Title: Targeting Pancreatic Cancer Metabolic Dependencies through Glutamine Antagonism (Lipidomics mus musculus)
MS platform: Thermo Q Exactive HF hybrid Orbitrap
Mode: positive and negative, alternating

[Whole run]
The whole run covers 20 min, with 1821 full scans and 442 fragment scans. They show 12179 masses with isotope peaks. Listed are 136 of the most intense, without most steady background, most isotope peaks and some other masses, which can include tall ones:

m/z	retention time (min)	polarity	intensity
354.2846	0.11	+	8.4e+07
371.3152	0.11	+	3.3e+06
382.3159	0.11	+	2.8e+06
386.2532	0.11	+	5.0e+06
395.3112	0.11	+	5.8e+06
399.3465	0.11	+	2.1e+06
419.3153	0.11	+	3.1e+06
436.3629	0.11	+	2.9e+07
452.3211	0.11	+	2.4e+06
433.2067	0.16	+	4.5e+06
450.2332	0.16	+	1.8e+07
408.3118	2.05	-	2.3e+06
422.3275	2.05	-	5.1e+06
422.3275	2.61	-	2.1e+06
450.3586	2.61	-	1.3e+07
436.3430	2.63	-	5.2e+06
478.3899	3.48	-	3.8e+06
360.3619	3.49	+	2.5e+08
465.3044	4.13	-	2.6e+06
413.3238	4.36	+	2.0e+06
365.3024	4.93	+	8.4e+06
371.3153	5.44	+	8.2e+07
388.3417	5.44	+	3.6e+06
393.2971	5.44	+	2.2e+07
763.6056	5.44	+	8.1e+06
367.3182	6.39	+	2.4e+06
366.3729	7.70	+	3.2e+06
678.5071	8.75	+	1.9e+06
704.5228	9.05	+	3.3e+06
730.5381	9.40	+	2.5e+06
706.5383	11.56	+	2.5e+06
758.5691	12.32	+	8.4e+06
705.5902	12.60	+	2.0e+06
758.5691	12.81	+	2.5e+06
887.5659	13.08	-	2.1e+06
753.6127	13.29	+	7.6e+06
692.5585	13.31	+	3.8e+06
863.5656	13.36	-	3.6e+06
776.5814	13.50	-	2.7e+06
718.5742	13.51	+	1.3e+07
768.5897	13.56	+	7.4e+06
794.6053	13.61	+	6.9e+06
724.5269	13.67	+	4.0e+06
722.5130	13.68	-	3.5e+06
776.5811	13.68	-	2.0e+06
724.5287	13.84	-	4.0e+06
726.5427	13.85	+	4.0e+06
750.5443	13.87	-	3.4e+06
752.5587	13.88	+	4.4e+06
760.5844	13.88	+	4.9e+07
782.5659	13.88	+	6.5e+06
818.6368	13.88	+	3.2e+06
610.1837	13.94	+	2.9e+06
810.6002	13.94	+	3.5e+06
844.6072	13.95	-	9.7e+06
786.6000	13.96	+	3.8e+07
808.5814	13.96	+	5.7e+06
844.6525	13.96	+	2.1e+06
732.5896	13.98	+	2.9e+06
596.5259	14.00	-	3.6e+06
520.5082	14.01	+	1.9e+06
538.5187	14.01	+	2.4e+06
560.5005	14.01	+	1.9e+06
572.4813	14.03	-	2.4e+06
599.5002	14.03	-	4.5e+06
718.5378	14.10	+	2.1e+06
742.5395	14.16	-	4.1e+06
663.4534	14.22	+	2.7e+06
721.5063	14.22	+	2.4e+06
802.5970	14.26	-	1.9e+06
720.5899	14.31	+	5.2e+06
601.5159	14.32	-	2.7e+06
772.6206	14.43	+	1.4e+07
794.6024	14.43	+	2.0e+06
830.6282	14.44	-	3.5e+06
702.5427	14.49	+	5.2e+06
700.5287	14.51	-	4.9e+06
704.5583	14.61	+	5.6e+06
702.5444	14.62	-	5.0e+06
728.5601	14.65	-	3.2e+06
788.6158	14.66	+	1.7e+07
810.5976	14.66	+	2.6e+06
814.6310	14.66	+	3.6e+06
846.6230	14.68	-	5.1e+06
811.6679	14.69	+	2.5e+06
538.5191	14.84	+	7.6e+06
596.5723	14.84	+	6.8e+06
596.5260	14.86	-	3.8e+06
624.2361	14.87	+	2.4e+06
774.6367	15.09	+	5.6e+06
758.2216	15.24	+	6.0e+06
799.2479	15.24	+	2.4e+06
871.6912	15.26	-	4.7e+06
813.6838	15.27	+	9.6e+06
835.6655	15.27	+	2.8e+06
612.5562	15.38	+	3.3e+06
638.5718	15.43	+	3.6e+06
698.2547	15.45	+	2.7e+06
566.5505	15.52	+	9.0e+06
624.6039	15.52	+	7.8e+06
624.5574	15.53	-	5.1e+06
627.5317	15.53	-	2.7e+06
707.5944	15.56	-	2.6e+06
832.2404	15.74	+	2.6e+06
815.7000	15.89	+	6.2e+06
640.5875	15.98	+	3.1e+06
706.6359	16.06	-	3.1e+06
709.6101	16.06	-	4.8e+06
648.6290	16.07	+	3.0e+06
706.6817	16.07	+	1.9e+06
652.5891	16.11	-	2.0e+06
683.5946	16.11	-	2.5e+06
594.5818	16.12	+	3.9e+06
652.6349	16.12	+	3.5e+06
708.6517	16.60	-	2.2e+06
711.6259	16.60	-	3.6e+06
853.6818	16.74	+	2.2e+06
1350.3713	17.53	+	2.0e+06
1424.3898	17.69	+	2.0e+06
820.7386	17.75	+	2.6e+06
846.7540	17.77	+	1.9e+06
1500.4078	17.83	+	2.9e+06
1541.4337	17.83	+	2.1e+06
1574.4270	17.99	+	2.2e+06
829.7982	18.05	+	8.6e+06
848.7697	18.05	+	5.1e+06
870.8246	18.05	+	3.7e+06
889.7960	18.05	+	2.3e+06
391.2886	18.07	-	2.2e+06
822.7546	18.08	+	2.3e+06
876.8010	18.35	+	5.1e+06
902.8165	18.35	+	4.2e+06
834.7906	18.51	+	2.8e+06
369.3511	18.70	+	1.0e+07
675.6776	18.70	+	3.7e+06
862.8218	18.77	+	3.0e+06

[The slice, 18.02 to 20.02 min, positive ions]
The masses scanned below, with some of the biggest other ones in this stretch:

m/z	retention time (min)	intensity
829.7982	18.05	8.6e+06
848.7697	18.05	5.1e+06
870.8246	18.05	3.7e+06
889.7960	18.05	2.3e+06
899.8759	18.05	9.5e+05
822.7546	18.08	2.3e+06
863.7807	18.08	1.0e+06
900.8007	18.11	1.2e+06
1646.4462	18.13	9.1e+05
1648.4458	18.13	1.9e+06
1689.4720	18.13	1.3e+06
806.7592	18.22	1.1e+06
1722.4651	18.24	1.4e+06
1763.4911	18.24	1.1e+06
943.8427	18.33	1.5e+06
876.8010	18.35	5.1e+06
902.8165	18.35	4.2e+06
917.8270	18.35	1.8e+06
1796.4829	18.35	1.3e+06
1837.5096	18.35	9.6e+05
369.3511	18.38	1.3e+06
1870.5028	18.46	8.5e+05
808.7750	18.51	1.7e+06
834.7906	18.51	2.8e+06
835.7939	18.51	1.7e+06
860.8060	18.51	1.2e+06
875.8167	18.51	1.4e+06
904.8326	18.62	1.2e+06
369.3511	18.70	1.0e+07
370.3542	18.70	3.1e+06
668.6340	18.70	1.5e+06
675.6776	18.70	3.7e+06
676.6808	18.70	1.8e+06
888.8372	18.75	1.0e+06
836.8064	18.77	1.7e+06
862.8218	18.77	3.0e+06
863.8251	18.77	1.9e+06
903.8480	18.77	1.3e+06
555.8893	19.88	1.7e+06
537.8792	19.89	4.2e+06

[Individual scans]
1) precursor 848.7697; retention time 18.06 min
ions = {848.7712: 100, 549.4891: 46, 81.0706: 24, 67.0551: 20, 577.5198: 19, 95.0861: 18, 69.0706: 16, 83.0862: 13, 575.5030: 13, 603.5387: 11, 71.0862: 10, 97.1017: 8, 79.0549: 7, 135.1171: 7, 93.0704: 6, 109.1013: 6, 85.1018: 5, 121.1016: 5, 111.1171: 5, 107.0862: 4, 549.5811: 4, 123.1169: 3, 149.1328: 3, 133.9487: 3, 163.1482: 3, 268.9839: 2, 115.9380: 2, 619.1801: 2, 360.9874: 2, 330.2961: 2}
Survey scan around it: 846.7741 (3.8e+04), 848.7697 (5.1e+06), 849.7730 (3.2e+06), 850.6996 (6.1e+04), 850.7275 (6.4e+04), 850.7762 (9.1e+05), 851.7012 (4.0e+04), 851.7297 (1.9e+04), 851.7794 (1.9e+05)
triacylglycerol; TG 50:2; C53H98O6; [M+NH4]+. Sum composition; the individual chains are not resolved.
Annotated peaks: 848.7712: precursor; 603.5387: C39H71O4+; 549.4891: C35H65O4+; 163.1482: C12H19+; 149.1328: C11H17+; 135.1171: C10H15+; 123.1169: C9H15+; 121.1016: C9H13+; 111.1171: C8H15+; 109.1013: C8H13+; 107.0862: C8H11+; 97.1017: C7H13+; 95.0861: C7H11+; 93.0704: C7H9+; 85.1018: C6H13+; 83.0862: C6H11+; 81.0706: C6H9+; 79.0549: C6H7+; 71.0862: C5H11+; 69.0706: C5H9+; 67.0551: C5H7+

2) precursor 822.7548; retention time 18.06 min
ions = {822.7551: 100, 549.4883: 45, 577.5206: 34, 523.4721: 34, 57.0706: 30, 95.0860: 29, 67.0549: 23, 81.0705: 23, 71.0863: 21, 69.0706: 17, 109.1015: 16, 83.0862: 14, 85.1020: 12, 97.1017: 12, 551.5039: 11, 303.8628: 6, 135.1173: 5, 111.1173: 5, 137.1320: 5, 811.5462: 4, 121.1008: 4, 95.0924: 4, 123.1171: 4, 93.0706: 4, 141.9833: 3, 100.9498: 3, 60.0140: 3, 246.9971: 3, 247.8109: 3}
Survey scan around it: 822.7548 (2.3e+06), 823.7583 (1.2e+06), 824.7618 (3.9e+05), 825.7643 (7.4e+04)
Level 3: TG 48:1 | C51H96O6 | [M+NH4]+.
Annotated peaks: 822.7551: precursor; 577.5206: C37H69O4+; 135.1173: C10H15+; 123.1171: C9H15+; 111.1173: C8H15+; 109.1015: C8H13+; 97.1017: C7H13+; 95.0860: C7H11+; 93.0706: C7H9+; 85.1020: C6H13+; 83.0862: C6H11+; 81.0705: C6H9+; 71.0863: C5H11+; 69.0706: C5H9+; 67.0549: C5H7+; 57.0706: C4H9+

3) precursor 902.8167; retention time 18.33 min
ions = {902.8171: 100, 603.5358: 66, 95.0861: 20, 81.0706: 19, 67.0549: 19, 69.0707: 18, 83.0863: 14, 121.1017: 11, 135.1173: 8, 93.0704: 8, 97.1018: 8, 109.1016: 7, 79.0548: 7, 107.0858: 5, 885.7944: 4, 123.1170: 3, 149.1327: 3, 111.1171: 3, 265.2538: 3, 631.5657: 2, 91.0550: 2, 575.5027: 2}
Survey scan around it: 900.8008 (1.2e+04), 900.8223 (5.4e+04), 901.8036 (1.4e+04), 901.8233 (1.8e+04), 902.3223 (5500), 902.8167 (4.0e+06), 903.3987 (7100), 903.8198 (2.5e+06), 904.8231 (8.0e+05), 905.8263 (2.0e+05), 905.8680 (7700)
[M+NH4]+ of TG 54:3, C57H104O6 (rule-based lipid annotation).
Annotated peaks: 902.8171: precursor; 885.7944: C57H105O6+ (loss of NH3); 265.2538: C18H33O+; 149.1327: C11H17+; 135.1173: C10H15+; 123.1170: C9H15+; 121.1017: C9H13+; 111.1171: C8H15+; 109.1016: C8H13+; 107.0858: C8H11+; 97.1018: C7H13+; 95.0861: C7H11+; 93.0704: C7H9+; 83.0863: C6H11+; 81.0706: C6H9+; 79.0548: C6H7+; 69.0707: C5H9+; 67.0549: C5H7+

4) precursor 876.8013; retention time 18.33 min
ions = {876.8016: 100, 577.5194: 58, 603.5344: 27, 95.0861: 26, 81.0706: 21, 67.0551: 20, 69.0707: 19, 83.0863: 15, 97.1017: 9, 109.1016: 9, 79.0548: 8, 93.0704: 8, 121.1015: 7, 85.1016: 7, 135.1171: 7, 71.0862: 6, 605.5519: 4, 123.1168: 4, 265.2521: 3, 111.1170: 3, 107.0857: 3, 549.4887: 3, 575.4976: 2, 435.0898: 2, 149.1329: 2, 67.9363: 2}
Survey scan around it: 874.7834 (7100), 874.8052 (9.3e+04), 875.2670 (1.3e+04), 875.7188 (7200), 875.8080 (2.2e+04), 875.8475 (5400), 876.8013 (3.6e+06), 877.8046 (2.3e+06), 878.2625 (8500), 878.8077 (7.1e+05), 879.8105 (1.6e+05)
Level 3: TG 52:2 | C55H102O6 | [M+NH4]+.
Annotated peaks: 876.8016: precursor; 605.5519: C39H73O4+; 135.1171: C10H15+; 123.1168: C9H15+; 121.1015: C9H13+; 111.1170: C8H15+; 109.1016: C8H13+; 107.0857: C8H11+; 97.1017: C7H13+; 95.0861: C7H11+; 93.0704: C7H9+; 85.1016: C6H13+; 83.0863: C6H11+; 81.0706: C6H9+; 79.0548: C6H7+; 71.0862: C5H11+; 69.0707: C5H9+; 67.0551: C5H7+

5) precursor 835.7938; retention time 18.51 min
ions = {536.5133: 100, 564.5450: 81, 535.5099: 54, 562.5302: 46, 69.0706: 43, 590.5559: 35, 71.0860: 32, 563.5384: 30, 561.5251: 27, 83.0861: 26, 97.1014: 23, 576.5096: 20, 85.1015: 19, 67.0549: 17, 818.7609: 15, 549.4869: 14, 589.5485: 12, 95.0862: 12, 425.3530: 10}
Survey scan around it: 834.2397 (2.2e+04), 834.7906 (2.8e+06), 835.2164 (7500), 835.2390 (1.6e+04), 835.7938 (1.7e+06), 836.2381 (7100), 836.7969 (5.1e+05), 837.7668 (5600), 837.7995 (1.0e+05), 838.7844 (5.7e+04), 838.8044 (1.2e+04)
The ion is C53H104NO5+. The selected precursor is its M+1 isotope peak.

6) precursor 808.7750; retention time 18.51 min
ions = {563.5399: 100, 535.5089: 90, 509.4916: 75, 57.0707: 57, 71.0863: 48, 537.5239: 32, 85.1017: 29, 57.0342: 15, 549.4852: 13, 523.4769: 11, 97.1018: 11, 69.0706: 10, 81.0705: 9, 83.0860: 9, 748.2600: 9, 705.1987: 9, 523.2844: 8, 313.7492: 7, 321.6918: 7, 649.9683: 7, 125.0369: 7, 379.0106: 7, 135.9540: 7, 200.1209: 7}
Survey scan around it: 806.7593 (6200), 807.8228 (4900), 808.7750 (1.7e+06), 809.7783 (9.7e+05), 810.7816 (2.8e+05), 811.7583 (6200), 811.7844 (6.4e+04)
The ion is C51H102NO5+.

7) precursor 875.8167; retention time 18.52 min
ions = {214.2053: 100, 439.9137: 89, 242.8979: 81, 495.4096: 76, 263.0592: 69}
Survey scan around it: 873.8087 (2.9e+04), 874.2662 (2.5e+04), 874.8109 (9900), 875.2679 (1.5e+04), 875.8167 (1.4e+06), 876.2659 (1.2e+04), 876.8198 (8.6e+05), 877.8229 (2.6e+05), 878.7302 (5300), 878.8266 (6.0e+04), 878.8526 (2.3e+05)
The ion is C55H107N2O5+. This ion alone may not settle the call. Some main peaks are unassigned, so the spectrum may be mixed.

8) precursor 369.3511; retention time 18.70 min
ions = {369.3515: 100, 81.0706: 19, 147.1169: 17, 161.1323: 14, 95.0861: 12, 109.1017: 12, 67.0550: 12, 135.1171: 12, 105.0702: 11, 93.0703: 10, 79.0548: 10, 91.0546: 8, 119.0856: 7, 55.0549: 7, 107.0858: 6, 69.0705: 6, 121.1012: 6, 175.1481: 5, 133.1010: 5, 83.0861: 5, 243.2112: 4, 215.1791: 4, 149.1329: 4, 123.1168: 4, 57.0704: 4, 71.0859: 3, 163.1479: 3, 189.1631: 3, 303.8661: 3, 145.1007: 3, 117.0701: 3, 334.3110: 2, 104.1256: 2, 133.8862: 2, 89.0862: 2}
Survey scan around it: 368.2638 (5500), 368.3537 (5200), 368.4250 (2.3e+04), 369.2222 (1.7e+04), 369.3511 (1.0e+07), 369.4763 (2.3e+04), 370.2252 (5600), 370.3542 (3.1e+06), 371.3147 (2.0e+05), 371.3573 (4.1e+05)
The ion is C27H45+. Class: Steroids and steroid derivatives.
Ranked candidates: Cholestan-3-One, CC(C)CCCC(C)C1CCC2C3CCC4CC(=O)CCC4(C)C3CCC12C as [M+H-H2O]+, p=18%; 5-beta-cholestan-3-beta,6-beta-diol, CC(C)CCCC(C)C1CCC2C3CC(O)C4CC(O)CCC4(C)C3CCC12C as [M+H-2H2O]+, p=7%; 5beta-cholestane-3alpha,7alpha-diol, CC(C)CCCC(C)C1CCC2C3C(O)CC4CC(O)CCC4(C)C3CCC12C as [M+H-2H2O]+, p=6%; 5alpha-Hydroxycholesterol, CC(C)CCCC(C)C1CCC2C3CCC4(O)CC(O)CCC4(C)C3CCC12C as [M+H-2H2O]+, p=6%; CC(C)CCCC(C)C1CCC2C3CCC4CC(O)CC(O)C4(C)C3CCC12C as [M+H-2H2O]+, p=5%; none of these, p=58%
Annotated peaks: 369.3515: precursor; 243.2112: C18H27+ (loss of C9H18); 175.1481: C13H19+ (loss of C14H26); 161.1323: C12H17+; 149.1329: C11H17+; 147.1169: C11H15+; 135.1171: C10H15+; 133.1010: C10H13+; 123.1168: C9H15+; 121.1012: C9H13+; 119.0856: C9H11+; 117.0701: C9H9+; 109.1017: C8H13+; 107.0858: C8H11+; 105.0702: C8H9+; 95.0861: C7H11+; 93.0703: C7H9+; 91.0546: C7H7+; 83.0861: C6H11+; 81.0706: C6H9+; 79.0548: C6H7+; 71.0859: C5H11+; 69.0705: C5H9+; 67.0550: C5H7+; 57.0704: C4H9+; 55.0549: C4H7+

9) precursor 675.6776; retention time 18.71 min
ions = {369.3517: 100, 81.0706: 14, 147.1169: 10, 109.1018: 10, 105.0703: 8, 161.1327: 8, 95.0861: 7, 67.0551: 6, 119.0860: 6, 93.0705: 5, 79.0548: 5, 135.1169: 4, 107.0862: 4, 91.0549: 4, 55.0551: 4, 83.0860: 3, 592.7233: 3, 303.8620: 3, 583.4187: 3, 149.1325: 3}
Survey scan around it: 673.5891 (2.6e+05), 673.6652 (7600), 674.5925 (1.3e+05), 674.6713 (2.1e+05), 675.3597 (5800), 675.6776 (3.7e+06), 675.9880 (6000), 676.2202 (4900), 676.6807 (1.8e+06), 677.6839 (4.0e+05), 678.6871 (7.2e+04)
Small ions: 119.0860 C9H11+, 109.1018 C8H13+, 105.0703 C8H9+, 95.0861 C7H11+, 93.0705 C7H9+, 81.0706 C6H9+.

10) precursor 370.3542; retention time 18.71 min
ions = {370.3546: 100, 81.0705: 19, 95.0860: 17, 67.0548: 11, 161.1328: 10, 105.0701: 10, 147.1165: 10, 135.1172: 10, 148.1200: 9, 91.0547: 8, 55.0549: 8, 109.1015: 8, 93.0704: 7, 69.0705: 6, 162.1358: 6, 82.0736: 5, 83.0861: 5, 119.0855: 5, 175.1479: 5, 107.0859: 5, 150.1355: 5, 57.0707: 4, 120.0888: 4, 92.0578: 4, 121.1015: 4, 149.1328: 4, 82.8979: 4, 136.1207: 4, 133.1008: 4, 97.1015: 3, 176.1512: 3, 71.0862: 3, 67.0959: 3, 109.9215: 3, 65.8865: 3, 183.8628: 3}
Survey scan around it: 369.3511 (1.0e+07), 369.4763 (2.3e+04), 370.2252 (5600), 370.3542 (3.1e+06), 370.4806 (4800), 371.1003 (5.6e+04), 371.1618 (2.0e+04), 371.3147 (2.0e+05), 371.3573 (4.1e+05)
The ion is C27H45+. Class: Steroids and steroid derivatives. The selected precursor is its M+1 isotope peak.

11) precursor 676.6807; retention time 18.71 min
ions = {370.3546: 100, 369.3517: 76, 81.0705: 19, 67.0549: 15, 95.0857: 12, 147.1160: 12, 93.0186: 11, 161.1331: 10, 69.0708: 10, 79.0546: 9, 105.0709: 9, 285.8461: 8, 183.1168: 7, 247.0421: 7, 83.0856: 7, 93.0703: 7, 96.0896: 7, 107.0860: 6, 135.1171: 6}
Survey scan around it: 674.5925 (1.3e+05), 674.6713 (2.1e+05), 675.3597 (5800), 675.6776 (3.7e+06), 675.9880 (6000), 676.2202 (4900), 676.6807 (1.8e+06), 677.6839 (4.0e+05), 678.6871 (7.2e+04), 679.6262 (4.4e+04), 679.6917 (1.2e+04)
Small ions: 161.1331 C12H17+, 135.1171 C10H15+, 107.0860 C8H11+, 105.0709 C8H9+, 95.0857 C7H11+, 93.0703 C7H9+, 83.0856 C6H11+, 81.0705 C6H9+, 79.0546 C6H7+, 67.0549 C5H7+.

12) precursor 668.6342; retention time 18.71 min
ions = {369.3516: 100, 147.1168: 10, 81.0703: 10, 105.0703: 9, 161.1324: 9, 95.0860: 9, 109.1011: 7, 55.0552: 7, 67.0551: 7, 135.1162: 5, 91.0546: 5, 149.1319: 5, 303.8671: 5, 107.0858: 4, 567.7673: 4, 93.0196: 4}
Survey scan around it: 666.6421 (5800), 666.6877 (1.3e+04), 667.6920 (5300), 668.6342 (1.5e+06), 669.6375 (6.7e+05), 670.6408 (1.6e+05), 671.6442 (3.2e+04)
Level 3: CE 18:1 | C45H78O2 | [M+NH4]+.
Annotated peaks: 161.1324: C12H17+; 147.1168: C11H15+; 109.1011: C8H13+; 107.0858: C8H11+; 105.0703: C8H9+; 95.0860: C7H11+; 91.0546: C7H7+; 81.0703: C6H9+; 67.0551: C5H7+; 55.0552: C4H7+

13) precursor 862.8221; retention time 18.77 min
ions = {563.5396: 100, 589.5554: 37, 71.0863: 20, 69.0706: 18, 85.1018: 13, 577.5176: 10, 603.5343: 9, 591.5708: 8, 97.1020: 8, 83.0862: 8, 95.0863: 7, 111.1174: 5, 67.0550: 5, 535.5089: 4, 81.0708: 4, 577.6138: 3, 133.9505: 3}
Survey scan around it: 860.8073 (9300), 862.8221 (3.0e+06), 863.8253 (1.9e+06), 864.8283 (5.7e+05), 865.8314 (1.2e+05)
The ion is C55H108NO5+. This scan alone may not settle the call.

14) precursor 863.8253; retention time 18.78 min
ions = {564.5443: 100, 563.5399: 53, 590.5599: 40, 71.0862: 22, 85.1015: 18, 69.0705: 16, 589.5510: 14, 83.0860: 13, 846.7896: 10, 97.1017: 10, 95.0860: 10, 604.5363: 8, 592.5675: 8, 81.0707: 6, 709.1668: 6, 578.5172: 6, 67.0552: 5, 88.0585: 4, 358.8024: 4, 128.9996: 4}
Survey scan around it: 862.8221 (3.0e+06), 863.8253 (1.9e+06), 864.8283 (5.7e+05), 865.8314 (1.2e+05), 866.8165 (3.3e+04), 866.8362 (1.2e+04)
The ion is C55H108NO5+. The selected precursor is its M+1 isotope peak.

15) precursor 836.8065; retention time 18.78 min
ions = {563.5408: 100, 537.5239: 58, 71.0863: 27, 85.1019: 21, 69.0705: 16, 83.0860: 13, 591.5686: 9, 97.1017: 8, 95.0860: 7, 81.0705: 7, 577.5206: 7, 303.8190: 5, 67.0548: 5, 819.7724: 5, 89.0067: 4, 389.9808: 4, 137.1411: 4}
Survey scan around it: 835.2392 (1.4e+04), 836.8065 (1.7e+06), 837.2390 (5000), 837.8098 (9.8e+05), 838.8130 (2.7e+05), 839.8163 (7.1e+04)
The ion is C53H106NO5+.

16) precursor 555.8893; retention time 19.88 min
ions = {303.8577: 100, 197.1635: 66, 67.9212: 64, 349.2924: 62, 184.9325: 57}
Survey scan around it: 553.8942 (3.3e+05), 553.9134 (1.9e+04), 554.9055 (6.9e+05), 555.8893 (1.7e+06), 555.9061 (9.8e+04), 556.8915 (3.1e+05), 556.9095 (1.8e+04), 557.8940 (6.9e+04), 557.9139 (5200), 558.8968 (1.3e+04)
Reads as inorganic or metal-containing ion.

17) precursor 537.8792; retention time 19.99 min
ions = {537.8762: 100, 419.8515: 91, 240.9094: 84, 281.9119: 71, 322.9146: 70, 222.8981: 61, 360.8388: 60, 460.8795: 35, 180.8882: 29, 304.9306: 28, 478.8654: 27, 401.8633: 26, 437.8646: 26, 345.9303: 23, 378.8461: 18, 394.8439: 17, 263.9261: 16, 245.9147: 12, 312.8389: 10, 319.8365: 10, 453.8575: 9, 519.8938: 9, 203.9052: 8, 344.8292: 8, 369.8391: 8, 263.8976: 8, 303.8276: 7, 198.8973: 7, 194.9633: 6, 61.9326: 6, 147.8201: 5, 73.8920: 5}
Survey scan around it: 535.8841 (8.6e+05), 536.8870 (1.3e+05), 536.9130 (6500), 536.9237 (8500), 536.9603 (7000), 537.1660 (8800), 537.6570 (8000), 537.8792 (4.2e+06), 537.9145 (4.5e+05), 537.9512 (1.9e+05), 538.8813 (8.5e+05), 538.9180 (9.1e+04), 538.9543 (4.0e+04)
Reads as inorganic or metal-containing ion.

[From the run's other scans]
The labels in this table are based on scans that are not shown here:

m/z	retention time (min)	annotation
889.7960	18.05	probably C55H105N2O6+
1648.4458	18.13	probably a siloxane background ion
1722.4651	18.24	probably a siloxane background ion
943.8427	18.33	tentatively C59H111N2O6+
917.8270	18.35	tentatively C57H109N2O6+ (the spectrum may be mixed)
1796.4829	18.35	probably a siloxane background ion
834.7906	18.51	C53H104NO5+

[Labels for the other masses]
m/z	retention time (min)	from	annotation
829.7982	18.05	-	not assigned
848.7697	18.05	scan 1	TG 50:2, C53H98O6 [M+NH4]+
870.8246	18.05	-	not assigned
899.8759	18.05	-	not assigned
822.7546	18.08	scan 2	TG 48:1, C51H96O6 [M+NH4]+
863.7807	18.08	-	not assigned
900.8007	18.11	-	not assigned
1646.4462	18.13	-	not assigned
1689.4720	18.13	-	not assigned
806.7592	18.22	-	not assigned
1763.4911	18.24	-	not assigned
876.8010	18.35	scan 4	TG 52:2, C55H102O6 [M+NH4]+
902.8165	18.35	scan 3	TG 54:3, C57H104O6 [M+NH4]+
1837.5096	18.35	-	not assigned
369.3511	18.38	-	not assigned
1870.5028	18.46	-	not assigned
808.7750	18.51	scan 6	probably C51H102NO5+
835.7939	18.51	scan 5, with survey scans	probably an isotope peak of 834.7906
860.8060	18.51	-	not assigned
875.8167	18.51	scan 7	probably C55H107N2O5+ (the spectrum may be mixed)
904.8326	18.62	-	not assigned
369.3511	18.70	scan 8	C27H45+
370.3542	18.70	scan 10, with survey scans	probably an isotope peak of 369.3511
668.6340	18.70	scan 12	CE 18:1, C45H78O2 [M+NH4]+
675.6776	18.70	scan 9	not assigned
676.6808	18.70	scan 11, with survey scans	probably an isotope peak of 675.6776
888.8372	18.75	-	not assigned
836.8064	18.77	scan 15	probably C53H106NO5+
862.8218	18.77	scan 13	probably C55H108NO5+
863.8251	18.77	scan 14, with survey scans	probably an isotope peak of 862.8218
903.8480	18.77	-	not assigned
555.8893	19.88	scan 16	probably an inorganic or metal-containing ion
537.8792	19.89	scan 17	probably an inorganic or metal-containing ion